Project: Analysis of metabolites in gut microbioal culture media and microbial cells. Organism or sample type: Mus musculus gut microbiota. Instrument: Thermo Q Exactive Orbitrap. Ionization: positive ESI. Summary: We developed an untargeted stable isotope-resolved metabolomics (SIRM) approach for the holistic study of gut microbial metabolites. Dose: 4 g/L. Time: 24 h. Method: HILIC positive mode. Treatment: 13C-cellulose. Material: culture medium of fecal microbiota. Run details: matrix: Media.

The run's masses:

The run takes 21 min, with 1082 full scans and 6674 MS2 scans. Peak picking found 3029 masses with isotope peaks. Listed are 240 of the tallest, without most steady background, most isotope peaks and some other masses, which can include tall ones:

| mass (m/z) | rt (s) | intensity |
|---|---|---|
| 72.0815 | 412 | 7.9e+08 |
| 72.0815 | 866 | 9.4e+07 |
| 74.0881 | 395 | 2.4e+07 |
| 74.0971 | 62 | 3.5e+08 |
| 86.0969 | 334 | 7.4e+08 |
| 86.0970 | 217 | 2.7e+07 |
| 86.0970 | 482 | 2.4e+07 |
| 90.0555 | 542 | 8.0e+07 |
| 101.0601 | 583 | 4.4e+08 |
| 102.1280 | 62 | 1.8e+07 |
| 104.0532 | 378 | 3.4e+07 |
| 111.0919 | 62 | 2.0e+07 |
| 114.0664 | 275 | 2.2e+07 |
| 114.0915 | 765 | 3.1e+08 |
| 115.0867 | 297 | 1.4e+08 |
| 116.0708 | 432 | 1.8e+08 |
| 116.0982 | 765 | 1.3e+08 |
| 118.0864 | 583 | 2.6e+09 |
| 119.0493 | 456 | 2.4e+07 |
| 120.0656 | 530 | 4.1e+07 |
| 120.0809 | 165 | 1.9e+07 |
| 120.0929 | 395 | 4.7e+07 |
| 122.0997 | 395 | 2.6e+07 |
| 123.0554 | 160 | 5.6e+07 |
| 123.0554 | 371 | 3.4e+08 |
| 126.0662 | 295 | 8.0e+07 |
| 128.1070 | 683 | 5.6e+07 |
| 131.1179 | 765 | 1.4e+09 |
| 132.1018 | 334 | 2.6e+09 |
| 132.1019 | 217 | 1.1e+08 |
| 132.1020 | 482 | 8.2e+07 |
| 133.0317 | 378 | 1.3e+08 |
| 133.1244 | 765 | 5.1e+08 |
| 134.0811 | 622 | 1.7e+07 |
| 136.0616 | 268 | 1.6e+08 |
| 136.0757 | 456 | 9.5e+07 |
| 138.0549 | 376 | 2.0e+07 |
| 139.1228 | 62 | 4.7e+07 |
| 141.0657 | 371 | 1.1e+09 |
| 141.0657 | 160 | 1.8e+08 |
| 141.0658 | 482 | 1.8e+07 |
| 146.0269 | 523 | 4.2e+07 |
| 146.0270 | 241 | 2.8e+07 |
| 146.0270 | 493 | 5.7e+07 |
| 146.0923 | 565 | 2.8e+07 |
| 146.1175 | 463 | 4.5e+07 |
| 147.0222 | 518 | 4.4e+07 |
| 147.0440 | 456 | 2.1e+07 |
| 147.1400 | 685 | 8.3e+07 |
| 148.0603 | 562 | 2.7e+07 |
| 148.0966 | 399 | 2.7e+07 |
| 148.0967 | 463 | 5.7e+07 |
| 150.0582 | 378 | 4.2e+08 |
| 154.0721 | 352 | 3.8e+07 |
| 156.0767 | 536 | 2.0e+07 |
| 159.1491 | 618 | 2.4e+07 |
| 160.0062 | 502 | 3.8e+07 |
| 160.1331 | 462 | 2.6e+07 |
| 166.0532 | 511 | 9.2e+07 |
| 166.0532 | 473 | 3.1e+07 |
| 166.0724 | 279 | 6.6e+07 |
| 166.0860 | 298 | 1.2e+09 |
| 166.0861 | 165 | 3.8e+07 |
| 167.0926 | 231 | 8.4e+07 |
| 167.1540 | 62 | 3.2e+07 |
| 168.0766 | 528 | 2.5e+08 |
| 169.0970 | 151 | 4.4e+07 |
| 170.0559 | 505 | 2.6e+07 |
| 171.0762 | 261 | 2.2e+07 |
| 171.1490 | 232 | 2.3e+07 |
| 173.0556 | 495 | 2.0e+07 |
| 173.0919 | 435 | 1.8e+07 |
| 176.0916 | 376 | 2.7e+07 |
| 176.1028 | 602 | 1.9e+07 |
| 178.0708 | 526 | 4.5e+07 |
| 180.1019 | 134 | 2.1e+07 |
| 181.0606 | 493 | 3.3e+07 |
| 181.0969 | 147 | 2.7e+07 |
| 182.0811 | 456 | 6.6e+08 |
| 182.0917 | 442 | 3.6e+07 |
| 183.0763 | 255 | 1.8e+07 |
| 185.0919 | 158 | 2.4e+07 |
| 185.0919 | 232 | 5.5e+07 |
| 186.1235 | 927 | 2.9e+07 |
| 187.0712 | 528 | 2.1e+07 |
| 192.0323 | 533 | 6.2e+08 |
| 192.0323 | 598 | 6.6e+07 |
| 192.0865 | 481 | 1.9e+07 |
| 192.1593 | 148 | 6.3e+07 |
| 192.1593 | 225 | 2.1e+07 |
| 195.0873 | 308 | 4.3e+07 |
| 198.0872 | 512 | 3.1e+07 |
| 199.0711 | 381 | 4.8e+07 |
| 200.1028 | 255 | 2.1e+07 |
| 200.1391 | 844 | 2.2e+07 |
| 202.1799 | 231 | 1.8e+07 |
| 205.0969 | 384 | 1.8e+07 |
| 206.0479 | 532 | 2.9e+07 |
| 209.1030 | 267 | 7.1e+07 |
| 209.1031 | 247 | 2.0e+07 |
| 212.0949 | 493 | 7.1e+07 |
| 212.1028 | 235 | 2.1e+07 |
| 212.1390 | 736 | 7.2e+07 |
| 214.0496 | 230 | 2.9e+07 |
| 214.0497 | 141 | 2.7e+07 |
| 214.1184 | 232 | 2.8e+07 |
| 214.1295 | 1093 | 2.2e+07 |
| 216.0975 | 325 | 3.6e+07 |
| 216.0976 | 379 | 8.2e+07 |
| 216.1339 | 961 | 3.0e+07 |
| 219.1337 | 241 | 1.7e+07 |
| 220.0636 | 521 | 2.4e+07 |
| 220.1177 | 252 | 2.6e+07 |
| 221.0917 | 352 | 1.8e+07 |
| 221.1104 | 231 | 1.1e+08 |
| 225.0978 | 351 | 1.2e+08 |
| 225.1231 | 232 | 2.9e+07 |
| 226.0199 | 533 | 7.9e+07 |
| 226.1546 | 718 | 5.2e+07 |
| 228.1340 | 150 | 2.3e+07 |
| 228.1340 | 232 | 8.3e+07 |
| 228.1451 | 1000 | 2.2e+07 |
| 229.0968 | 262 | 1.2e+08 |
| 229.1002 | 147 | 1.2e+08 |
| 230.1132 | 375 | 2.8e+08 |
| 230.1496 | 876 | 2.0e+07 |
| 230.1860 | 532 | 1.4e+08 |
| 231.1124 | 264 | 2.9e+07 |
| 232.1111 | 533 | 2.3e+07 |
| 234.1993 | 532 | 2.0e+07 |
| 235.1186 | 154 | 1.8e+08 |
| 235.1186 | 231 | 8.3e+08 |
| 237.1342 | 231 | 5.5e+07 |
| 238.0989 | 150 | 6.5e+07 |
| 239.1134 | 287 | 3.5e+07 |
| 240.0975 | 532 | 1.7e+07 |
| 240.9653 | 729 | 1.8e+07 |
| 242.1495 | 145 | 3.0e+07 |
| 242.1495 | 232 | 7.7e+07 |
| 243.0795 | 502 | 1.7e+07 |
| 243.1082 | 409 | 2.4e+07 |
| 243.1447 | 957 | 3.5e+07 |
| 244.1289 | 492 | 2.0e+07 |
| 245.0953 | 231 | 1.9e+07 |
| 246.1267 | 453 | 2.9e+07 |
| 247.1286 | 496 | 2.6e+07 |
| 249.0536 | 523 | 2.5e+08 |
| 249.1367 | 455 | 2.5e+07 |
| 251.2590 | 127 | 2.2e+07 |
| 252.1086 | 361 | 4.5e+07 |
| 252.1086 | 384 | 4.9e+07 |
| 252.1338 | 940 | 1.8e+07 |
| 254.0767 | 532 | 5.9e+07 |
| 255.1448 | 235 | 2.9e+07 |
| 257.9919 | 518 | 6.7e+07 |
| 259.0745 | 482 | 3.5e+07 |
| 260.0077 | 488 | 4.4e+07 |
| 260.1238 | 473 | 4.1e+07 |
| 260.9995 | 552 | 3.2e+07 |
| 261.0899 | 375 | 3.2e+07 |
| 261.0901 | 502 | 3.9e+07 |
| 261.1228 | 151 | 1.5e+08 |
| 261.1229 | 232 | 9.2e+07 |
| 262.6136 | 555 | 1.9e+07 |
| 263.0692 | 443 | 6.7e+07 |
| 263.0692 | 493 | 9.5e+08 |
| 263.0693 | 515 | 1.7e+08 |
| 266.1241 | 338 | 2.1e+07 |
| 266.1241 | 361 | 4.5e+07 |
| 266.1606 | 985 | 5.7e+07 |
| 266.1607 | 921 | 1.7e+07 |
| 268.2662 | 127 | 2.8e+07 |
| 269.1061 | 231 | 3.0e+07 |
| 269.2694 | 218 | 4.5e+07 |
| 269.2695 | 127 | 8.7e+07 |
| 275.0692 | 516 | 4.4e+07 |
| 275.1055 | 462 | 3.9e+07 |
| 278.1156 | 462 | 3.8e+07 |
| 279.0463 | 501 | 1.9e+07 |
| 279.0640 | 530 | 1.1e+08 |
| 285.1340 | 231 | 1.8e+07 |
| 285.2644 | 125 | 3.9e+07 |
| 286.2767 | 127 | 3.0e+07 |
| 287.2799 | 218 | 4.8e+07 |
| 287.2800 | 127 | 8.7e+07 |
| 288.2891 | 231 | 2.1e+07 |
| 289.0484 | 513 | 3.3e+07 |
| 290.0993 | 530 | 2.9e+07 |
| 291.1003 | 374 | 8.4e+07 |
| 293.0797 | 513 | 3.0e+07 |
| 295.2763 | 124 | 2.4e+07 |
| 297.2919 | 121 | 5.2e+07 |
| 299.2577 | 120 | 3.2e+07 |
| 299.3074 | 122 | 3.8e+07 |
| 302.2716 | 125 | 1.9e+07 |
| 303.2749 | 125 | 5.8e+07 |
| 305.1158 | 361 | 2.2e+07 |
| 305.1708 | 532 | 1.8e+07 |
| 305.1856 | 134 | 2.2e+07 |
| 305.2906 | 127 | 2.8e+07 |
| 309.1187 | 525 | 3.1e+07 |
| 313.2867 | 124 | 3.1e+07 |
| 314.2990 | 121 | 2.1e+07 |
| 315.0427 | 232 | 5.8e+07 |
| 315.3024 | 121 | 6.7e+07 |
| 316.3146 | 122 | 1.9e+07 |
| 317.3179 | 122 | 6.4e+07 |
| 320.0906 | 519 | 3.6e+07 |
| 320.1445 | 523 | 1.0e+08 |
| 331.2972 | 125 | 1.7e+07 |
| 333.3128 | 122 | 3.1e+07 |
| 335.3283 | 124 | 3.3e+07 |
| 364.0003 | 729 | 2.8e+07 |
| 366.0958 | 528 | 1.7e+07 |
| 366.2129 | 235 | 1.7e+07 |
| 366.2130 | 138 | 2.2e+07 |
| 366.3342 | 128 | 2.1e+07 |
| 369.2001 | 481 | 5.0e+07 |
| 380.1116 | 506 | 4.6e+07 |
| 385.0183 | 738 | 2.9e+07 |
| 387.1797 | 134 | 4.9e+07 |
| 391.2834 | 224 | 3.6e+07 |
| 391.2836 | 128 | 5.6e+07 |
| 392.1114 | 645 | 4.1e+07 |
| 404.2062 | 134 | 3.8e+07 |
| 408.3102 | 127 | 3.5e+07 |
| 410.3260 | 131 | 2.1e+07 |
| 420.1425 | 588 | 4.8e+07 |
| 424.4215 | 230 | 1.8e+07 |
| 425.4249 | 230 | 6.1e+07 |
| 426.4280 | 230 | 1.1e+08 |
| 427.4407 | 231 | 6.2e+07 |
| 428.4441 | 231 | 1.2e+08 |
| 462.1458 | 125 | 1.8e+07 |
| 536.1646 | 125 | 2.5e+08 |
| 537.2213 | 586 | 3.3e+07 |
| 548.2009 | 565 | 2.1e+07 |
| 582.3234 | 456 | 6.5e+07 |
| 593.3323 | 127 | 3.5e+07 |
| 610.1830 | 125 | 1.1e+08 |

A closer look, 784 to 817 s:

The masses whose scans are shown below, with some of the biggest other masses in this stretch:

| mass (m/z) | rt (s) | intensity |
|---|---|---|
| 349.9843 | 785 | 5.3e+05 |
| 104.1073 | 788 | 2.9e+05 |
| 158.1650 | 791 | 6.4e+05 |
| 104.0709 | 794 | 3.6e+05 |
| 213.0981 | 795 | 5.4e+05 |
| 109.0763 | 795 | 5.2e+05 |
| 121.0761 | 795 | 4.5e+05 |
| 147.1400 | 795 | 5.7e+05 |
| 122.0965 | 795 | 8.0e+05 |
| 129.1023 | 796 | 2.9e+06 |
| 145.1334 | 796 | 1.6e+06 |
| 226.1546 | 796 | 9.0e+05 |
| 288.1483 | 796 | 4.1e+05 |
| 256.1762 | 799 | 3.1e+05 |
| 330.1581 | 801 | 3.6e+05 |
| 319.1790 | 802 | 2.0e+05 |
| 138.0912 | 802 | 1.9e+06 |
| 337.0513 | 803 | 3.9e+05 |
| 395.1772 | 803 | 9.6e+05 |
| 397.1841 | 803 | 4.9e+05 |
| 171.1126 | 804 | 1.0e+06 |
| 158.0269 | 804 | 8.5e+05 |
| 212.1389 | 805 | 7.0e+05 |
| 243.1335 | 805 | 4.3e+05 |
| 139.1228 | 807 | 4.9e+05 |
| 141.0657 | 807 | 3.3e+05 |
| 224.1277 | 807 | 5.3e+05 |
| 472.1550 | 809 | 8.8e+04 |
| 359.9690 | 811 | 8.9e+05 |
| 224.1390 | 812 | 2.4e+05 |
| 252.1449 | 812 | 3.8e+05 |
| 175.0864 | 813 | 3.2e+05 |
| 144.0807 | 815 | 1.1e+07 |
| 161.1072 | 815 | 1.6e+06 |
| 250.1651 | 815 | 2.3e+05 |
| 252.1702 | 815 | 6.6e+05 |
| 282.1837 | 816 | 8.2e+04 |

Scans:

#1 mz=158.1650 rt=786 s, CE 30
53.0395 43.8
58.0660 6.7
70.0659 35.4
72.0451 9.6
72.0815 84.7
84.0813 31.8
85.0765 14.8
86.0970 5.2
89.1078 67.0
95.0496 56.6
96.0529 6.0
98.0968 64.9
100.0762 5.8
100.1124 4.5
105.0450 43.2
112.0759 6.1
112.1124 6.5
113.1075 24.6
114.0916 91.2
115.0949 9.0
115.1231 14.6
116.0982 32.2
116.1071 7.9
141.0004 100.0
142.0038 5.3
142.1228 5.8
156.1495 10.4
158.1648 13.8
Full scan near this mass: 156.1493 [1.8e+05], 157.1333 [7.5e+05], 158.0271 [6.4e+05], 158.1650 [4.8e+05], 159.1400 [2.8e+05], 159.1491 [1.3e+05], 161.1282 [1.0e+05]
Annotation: Composition C8H20N3+; not identified further. The spectrum may be mixed.
Peaks: m/z 53.0395 C4H5+; m/z 58.0660 C3H8N+; m/z 70.0659 C4H8N+ (C4H12N2 lost); m/z 72.0815 C4H10N+ (C4H10N2 lost); m/z 84.0813 C5H10N+ (C3H10N2 lost); m/z 85.0765 C4H9N2+ (C4H11N lost); m/z 86.0970 C5H12N+ (C3H8N2 lost); m/z 89.1078 C4H13N2+ (C4H7N lost); m/z 98.0968 C6H12N+ (C2H8N2 lost); m/z 100.1124 C6H14N+ (C2H6N2 lost); m/z 112.1124 C7H14N+ (CH6N2 lost); m/z 113.1075 C6H13N2+ (C2H7N lost); m/z 115.1231 C6H15N2+ (C2H5N lost); m/z 158.1648 C8H20N3+ precursor

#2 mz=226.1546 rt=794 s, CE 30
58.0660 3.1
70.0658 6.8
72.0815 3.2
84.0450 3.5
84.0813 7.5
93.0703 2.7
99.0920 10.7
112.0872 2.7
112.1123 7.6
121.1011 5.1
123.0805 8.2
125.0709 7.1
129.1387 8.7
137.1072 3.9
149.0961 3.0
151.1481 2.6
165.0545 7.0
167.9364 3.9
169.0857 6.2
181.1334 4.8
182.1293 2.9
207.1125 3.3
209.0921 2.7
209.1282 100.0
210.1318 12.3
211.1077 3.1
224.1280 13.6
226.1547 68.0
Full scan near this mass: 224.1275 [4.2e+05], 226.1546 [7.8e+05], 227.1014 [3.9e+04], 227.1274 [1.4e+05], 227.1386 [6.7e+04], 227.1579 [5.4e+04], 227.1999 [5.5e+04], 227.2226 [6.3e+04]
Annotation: Ion C11H20N3O2+, likely [M+H]+ of C11H19N3O2; structure open.
Peaks: m/z 70.0658 C4H8N+; m/z 84.0813 C5H10N+; m/z 99.0920 C5H11N2+; m/z 112.1123 C7H14N+; m/z 121.1011 C9H13+; m/z 123.0805 C8H11O+; m/z 125.0709 C6H9N2O+; m/z 129.1387 C7H17N2+ (C4H3NO2 lost); m/z 181.1334 C10H17N2O+ (CH3NO lost); m/z 209.1282 C11H17N2O2+ (NH3 lost); m/z 226.1547 C11H20N3O2+ precursor

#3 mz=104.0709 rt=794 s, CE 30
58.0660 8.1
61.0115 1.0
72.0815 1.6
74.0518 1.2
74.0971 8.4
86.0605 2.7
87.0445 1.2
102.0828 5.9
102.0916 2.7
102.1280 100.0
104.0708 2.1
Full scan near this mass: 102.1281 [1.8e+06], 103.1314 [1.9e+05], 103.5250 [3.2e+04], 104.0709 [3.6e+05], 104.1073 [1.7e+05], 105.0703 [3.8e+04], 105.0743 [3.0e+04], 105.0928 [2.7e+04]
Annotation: Tentative composition C4H10NO2+. Much of the strong signal is not assigned to this ion.

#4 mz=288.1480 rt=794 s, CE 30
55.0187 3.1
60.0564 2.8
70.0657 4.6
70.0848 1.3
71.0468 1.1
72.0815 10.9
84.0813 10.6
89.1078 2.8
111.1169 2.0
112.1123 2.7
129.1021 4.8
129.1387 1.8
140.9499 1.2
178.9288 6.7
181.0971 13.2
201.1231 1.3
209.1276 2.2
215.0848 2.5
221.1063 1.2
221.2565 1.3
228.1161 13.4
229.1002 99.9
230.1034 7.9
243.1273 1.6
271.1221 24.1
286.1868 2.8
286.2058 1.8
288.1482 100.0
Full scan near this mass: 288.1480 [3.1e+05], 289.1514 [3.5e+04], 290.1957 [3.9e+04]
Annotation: Ion C11H22N5O2S+, likely [M+H]+ of C11H21N5O2S; structure open.
Ranked candidates for C11H21N5O2S [M+H]+: CSCCC1NC(=O)C(CCCNC(=N)N)NC1=O (in silico) 0.19; none of these 0.81
Peaks: m/z 70.0657 C4H8N+; m/z 72.0815 C4H10N+; m/z 84.0813 C5H10N+; m/z 129.1021 C6H13N2O+; m/z 181.0971 C9H13N2O2+; m/z 228.1161 C10H18N3OS+ (CH4N2O lost); m/z 229.1002 C10H17N2O2S+ (CH5N3 lost); m/z 271.1221 C11H19N4O2S+ (NH3 lost); m/z 288.1482 C11H22N5O2S+ precursor

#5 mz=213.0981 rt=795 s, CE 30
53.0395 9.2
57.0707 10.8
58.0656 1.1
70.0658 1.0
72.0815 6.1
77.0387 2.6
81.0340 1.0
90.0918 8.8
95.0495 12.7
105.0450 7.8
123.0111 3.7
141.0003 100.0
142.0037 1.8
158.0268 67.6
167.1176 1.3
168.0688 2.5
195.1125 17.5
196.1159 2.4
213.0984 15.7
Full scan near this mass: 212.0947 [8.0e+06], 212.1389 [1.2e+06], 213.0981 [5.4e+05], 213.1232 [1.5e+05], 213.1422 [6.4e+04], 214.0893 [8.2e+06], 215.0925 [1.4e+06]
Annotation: Tentative composition C7H18NO4S+. The selected precursor is its M+1 isotope peak.

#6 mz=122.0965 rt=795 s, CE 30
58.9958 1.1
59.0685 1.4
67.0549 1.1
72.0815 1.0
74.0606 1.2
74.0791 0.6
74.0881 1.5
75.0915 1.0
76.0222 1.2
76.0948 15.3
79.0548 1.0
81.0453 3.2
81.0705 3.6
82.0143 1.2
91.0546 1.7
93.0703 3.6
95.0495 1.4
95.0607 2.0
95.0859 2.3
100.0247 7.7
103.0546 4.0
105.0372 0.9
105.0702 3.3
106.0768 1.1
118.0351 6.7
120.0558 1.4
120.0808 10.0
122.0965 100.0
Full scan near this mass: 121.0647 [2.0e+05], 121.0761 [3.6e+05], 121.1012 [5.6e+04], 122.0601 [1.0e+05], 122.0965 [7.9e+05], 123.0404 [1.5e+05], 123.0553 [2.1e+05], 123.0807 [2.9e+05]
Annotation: Tentative composition C8H12N+. Another ion of the same compound would help confirm this.

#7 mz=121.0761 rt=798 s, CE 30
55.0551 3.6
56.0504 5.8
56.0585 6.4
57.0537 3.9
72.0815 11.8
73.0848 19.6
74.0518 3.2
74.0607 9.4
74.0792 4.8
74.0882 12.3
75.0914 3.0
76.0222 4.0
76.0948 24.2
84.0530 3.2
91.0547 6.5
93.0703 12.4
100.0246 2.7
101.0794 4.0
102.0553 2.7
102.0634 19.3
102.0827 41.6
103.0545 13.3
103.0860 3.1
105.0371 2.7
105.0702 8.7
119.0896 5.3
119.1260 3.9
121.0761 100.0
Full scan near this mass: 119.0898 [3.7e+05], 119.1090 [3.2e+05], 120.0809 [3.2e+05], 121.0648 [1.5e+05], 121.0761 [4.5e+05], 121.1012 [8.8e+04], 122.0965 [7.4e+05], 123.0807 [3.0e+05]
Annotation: Small ions: 93.0703 C7H9+, 91.0547 C7H7+, 72.0815 C4H10N+, 56.0504 C3H6N+, 55.0551 C4H7+. Commonly read as 91.0547 (benzyl or tropylium), though other structures fit.

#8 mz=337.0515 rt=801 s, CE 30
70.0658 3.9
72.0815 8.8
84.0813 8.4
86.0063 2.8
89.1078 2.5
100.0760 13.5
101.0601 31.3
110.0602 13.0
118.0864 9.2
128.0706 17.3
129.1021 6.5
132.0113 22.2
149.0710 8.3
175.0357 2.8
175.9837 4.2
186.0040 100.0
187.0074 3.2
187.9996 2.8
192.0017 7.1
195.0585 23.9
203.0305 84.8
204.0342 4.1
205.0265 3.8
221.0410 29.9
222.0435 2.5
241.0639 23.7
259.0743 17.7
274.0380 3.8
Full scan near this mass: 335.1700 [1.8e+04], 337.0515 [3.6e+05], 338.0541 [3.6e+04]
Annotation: Small ions: 118.0864 C5H12NO2+, 101.0601 C5H9O2+, 84.0813 C5H10N+, 72.0815 C4H10N+.

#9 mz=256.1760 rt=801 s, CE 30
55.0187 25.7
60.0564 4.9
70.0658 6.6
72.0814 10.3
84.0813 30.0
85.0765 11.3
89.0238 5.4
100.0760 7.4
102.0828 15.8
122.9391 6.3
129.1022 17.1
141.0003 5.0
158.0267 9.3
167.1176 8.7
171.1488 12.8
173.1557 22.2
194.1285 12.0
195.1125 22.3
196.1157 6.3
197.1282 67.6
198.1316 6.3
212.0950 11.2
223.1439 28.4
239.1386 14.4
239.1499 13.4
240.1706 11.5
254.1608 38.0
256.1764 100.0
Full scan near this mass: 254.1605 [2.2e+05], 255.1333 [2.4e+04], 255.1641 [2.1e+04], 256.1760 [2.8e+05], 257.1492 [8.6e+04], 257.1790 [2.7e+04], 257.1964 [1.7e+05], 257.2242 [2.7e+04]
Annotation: Mass differences fit NH3 to 239.1499. Tentative formulas, best first: C11H22N5O2+ 0.85. If right, neutral C11H21N5O2, [M+H]+. If C11H22N5O2+: fragments: 239.1499 C11H19N4O2+, 197.1282 C10H17N2O2+, 195.1125 C10H15N2O2+, 194.1285 C10H16N3O+, 171.1488 C9H19N2O+, 167.1176 C9H15N2O+, 129.1022 C6H13N2O+, 100.0760 C5H10NO+, 85.0765 C4H9N2+, 84.0813 C5H10N+, 72.0814 C4H10N+, 70.0658 C4H8N+, 55.0187 C3H3O+.

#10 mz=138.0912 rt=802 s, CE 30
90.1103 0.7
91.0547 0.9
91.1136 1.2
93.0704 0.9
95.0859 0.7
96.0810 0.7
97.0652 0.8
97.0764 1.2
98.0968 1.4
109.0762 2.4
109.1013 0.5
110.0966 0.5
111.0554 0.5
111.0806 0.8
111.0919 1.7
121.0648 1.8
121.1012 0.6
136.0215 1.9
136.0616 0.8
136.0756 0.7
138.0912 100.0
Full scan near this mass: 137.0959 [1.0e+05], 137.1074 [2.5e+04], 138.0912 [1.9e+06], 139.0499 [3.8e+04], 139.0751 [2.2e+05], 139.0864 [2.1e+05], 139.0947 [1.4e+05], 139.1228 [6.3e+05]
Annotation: Composition C8H12NO+; not identified further.

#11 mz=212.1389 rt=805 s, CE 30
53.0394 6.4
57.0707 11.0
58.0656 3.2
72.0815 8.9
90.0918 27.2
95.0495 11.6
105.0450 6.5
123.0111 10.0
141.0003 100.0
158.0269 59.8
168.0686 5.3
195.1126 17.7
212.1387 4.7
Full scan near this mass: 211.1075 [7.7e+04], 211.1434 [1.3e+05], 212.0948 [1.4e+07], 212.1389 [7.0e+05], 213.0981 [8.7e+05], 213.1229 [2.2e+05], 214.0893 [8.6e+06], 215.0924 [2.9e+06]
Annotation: Tentative composition C10H18N3O2+. The spectrum may be mixed.

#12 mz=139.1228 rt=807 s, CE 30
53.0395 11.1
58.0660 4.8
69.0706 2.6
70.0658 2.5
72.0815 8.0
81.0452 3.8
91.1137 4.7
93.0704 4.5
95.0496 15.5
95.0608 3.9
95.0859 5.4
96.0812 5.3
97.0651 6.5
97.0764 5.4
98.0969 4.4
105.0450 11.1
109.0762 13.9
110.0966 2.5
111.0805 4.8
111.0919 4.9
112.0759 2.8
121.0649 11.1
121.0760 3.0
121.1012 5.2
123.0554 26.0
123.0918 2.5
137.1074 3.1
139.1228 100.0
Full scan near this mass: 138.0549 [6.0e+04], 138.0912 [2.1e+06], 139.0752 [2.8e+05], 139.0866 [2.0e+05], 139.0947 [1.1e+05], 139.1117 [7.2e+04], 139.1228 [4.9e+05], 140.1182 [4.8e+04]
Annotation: Tentative composition C8H15N2+. The spectrum may be mixed.

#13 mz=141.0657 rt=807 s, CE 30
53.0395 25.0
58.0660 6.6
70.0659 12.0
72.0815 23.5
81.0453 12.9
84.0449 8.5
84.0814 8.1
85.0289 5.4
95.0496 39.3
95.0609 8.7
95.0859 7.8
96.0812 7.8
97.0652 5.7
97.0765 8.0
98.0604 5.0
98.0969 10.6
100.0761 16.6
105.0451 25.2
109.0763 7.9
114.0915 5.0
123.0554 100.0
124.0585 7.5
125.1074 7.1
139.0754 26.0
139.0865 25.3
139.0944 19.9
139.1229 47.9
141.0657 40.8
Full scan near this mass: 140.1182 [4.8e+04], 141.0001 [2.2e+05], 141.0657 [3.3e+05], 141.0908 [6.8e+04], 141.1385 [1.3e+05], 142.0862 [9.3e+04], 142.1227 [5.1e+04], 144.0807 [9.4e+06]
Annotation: Ion C6H9N2O2+, likely [M+H]+ of C6H8N2O2; structure open. The spectrum may be mixed.

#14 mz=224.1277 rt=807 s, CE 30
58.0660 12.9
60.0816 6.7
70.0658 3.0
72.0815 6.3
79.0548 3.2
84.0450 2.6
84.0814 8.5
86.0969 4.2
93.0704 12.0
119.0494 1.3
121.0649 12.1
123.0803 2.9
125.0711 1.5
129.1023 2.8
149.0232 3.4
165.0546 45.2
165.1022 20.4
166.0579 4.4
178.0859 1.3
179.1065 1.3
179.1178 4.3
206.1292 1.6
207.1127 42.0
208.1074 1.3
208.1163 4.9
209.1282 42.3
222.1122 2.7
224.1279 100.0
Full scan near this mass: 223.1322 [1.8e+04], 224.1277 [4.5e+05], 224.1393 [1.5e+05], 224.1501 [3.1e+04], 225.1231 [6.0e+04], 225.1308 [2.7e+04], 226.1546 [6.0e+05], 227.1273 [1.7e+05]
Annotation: Tentative composition C12H18NO3+. This scan alone may not settle the call.

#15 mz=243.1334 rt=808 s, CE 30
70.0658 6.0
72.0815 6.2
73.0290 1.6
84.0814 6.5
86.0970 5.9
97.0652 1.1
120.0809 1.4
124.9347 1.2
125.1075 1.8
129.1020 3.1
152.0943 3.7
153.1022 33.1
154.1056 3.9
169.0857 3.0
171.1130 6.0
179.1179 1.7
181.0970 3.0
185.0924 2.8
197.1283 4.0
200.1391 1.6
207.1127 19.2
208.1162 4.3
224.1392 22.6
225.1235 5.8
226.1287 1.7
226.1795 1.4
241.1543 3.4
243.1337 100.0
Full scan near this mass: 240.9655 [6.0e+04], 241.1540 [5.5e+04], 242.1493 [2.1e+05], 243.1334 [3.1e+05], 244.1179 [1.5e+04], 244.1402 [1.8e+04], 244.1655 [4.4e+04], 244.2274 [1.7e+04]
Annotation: Tentative composition C11H19N2O4+.
Peaks: m/z 70.0658 C4H8N+; m/z 72.0815 C4H10N+; m/z 73.0290 C3H5O2+; m/z 84.0814 C5H10N+; m/z 86.0970 C5H12N+; m/z 120.0809 C8H10N+; m/z 125.1075 C7H13N2+; m/z 129.1020 C6H13N2O+; m/z 152.0943 C8H12N2O+•; m/z 153.1022 C8H13N2O+ (C3H6O3 lost); m/z 169.0857 C9H13O3+ (C2H6N2O lost); m/z 171.1130 C8H15N2O2+ (C3H4O2 lost); m/z 179.1179 C10H15N2O+ (CH2O2 + H2O lost); m/z 181.0970 C9H13N2O2+ (C2H6O2 lost); m/z 185.0924 C8H13N2O3+ (C3H6O lost); m/z 197.1283 C10H17N2O2+ (CH2O2 lost); m/z 207.1127 C11H15N2O2+ (2 H2O lost); m/z 225.1235 C11H17N2O3+ (H2O lost); m/z 243.1337 C11H19N2O4+ precursor

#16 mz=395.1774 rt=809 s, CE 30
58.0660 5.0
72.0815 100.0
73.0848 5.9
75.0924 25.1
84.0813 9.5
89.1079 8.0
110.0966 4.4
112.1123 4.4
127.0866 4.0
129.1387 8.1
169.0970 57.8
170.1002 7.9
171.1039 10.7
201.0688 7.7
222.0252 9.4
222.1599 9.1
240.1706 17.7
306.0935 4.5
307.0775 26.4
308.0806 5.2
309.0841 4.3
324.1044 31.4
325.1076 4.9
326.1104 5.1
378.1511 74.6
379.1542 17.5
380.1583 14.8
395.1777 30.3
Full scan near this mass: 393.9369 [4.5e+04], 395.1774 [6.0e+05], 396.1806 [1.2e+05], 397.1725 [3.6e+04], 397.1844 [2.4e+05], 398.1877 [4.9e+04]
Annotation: Ion C15H31N4O4S2+, likely [M+H]+ of C15H30N4O4S2; structure open. Likely class: Carboxylic acids and derivatives.
Peaks: m/z 58.0660 C3H8N+; m/z 72.0815 C4H10N+; m/z 75.0924 C3H11N2+; m/z 84.0813 C5H10N+; m/z 89.1079 C4H13N2+; m/z 110.0966 C7H12N+; m/z 112.1123 C7H14N+; m/z 127.0866 C6H11N2O+; m/z 129.1387 C7H17N2+; m/z 169.0970 C8H13N2O2+; m/z 201.0688 C8H13N2O2S+; m/z 222.0252 C7H12NO3S2+; m/z 222.1599 C12H20N3O+; m/z 240.1706 C12H22N3O2+; m/z 306.0935 C11H20N3O3S2+ (C4H11NO lost); m/z 307.0775 C11H19N2O4S2+ (C4H12N2 lost); m/z 324.1044 C11H22N3O4S2+ (C4H9N lost); m/z 378.1511 C15H28N3O4S2+ (NH3 lost); m/z 395.1777 C15H31N4O4S2+ precursor

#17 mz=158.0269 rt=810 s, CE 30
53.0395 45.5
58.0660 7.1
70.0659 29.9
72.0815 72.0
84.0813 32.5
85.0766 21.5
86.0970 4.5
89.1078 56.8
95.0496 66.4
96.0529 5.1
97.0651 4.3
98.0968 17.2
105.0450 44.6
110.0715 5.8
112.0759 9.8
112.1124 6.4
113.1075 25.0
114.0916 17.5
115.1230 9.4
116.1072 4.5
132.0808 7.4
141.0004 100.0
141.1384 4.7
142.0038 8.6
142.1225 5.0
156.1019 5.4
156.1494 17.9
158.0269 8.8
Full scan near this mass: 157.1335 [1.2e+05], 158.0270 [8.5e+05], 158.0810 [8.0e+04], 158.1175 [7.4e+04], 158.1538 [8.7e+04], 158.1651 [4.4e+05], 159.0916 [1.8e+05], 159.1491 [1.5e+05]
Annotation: [M+H]+ of C6H7NO2S; probably Benzenesulfonamide, NS(=O)(=O)c1ccccc1 or a near isomer. Much of the strong signal is not assigned to this ion.

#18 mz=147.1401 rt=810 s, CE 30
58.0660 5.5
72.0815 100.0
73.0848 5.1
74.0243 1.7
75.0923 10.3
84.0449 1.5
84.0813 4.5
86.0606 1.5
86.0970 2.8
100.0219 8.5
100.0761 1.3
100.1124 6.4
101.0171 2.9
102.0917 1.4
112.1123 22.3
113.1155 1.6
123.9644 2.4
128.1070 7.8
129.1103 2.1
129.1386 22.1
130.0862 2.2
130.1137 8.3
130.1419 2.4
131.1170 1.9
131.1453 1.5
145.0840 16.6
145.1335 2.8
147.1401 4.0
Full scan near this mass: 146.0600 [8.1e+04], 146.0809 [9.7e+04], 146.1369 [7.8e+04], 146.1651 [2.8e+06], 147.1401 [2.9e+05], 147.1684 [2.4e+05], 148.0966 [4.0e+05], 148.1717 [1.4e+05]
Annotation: Ion C7H17N2O+, likely [M+H]+ of C7H16N2O; structure open. The selected precursor is its M+2 isotope peak. The spectrum may be mixed.

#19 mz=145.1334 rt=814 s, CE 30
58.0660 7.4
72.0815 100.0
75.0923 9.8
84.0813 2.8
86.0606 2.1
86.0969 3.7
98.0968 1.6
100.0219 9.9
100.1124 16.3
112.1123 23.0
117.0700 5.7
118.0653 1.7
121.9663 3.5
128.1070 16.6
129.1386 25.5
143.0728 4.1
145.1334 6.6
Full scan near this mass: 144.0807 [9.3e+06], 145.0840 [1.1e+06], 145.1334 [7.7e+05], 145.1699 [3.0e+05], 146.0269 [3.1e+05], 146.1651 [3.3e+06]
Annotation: Ion C7H17N2O+, likely [M+H]+ of C7H16N2O; structure open.
Ranked candidates for C7H16N2O [M+H]+: N-(4-aminobutyl)propanamide, CCC(=O)NCCCCN (in silico) 0.17; none of these 0.83
Peaks: m/z 58.0660 C3H8N+ (C4H9NO lost); m/z 72.0815 C4H10N+ (C3H7NO lost); m/z 75.0923 C3H11N2+ (C4H6O lost); m/z 100.1124 C6H14N+ (CH3NO lost); m/z 128.1070 C7H14NO+ (NH3 lost); m/z 145.1334 C7H17N2O+ precursor

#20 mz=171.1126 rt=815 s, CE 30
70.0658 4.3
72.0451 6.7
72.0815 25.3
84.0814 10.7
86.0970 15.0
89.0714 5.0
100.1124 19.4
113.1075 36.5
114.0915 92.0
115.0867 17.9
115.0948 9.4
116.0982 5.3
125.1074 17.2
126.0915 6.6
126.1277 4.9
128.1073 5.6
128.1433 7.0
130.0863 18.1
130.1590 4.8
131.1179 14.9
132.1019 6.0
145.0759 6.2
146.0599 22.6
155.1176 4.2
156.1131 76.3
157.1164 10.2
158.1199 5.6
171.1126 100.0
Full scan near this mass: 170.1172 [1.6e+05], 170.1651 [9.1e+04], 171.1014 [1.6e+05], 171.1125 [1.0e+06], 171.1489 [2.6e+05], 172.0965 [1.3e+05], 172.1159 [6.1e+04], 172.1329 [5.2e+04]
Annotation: Ion C8H15N2O2+, likely [M+H]+ of C8H14N2O2; structure open.
Peaks: m/z 70.0658 C4H8N+; m/z 72.0451 C3H6NO+ (C5H9NO lost); m/z 72.0815 C4H10N+ (C4H5NO2 lost); m/z 84.0814 C5H10N+ (C3H5NO2 lost); m/z 86.0970 C5H12N+ (C3H3NO2 lost); m/z 89.0714 C3H9N2O+ (C5H6O lost); m/z 100.1124 C6H14N+ (C2HNO2 lost); m/z 113.1075 C6H13N2+ (C2H2O2 lost); m/z 114.0915 C6H12NO+ (C2H3NO lost); m/z 115.0867 C5H11N2O+ (C3H4O lost); m/z 125.1074 C7H13N2+ (CH2O2 lost); m/z 126.0915 C7H12NO+ (CH3NO lost); m/z 128.1073 C7H14NO+ (HNCO lost); m/z 130.0863 C6H12NO2+ (C2H3N lost); m/z 132.1019 C6H14NO2+ (C2HN lost); m/z 171.1126 C8H15N2O2+ precursor

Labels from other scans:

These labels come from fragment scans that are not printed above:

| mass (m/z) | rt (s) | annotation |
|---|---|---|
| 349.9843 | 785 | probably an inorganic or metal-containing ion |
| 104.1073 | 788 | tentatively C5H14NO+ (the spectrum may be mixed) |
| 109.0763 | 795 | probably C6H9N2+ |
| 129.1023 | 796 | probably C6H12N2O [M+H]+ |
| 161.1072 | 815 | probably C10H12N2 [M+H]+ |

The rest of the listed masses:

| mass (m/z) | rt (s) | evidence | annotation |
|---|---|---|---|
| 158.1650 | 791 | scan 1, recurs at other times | C8H20N3+ (the spectrum may be mixed) (perhaps background, or a peak's tail) |
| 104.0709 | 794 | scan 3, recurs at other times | tentatively C4H10NO2+ (the spectrum may be mixed) (perhaps background, or a peak's tail) |
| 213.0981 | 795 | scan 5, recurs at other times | perhaps an isotope peak of C7H18NO4S+ (perhaps background, or a peak's tail) |
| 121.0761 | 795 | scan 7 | not assigned |
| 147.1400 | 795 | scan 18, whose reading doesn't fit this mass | not assigned |
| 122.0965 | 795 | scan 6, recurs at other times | tentatively C8H12N+ (perhaps background, or a peak's tail) |
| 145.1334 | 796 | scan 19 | probably C7H16N2O [M+H]+ |
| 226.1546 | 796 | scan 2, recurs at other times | probably C11H19N3O2 [M+H]+ (perhaps background, or a peak's tail) |
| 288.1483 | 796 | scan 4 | probably C11H21N5O2S [M+H]+ |
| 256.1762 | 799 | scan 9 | not assigned |
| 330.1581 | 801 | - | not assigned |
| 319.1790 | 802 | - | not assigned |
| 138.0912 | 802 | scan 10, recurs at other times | probably C8H12NO+ (perhaps background, or a peak's tail) |
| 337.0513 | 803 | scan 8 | not assigned |
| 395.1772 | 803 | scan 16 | probably C15H30N4O4S2 [M+H]+ |
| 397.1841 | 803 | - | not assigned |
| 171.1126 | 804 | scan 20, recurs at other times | probably C8H14N2O2 [M+H]+ (perhaps background, or a peak's tail) |
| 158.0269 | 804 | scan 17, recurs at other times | likely Benzenesulfonamide or an isomer, C6H7NO2S [M+H]+ (the spectrum may be mixed) (perhaps background, or a peak's tail) |
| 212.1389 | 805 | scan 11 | tentatively C10H18N3O2+ (the spectrum may be mixed) |
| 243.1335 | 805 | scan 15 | tentatively C11H19N2O4+ |
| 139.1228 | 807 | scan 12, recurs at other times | tentatively C8H15N2+ (the spectrum may be mixed) (perhaps background, or a peak's tail) |
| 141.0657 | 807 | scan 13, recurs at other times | probably C6H8N2O2 [M+H]+ (the spectrum may be mixed) (perhaps background, or a peak's tail) |
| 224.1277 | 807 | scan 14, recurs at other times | tentatively C12H18NO3+ (perhaps background, or a peak's tail) |
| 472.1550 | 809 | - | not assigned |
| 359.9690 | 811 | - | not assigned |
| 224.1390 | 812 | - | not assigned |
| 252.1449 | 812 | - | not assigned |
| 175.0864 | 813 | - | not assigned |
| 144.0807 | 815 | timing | probably [M+H-NH3]+ of the molecule that gives 161.1072 (C10H12N2) |
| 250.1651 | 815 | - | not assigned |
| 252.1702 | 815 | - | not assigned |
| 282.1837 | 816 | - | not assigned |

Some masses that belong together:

- At 815 s, 2 masses probably come from one molecule, C10H12N2: 161.1072 [M+H]+ and 144.0807 [M+H-NH3]+.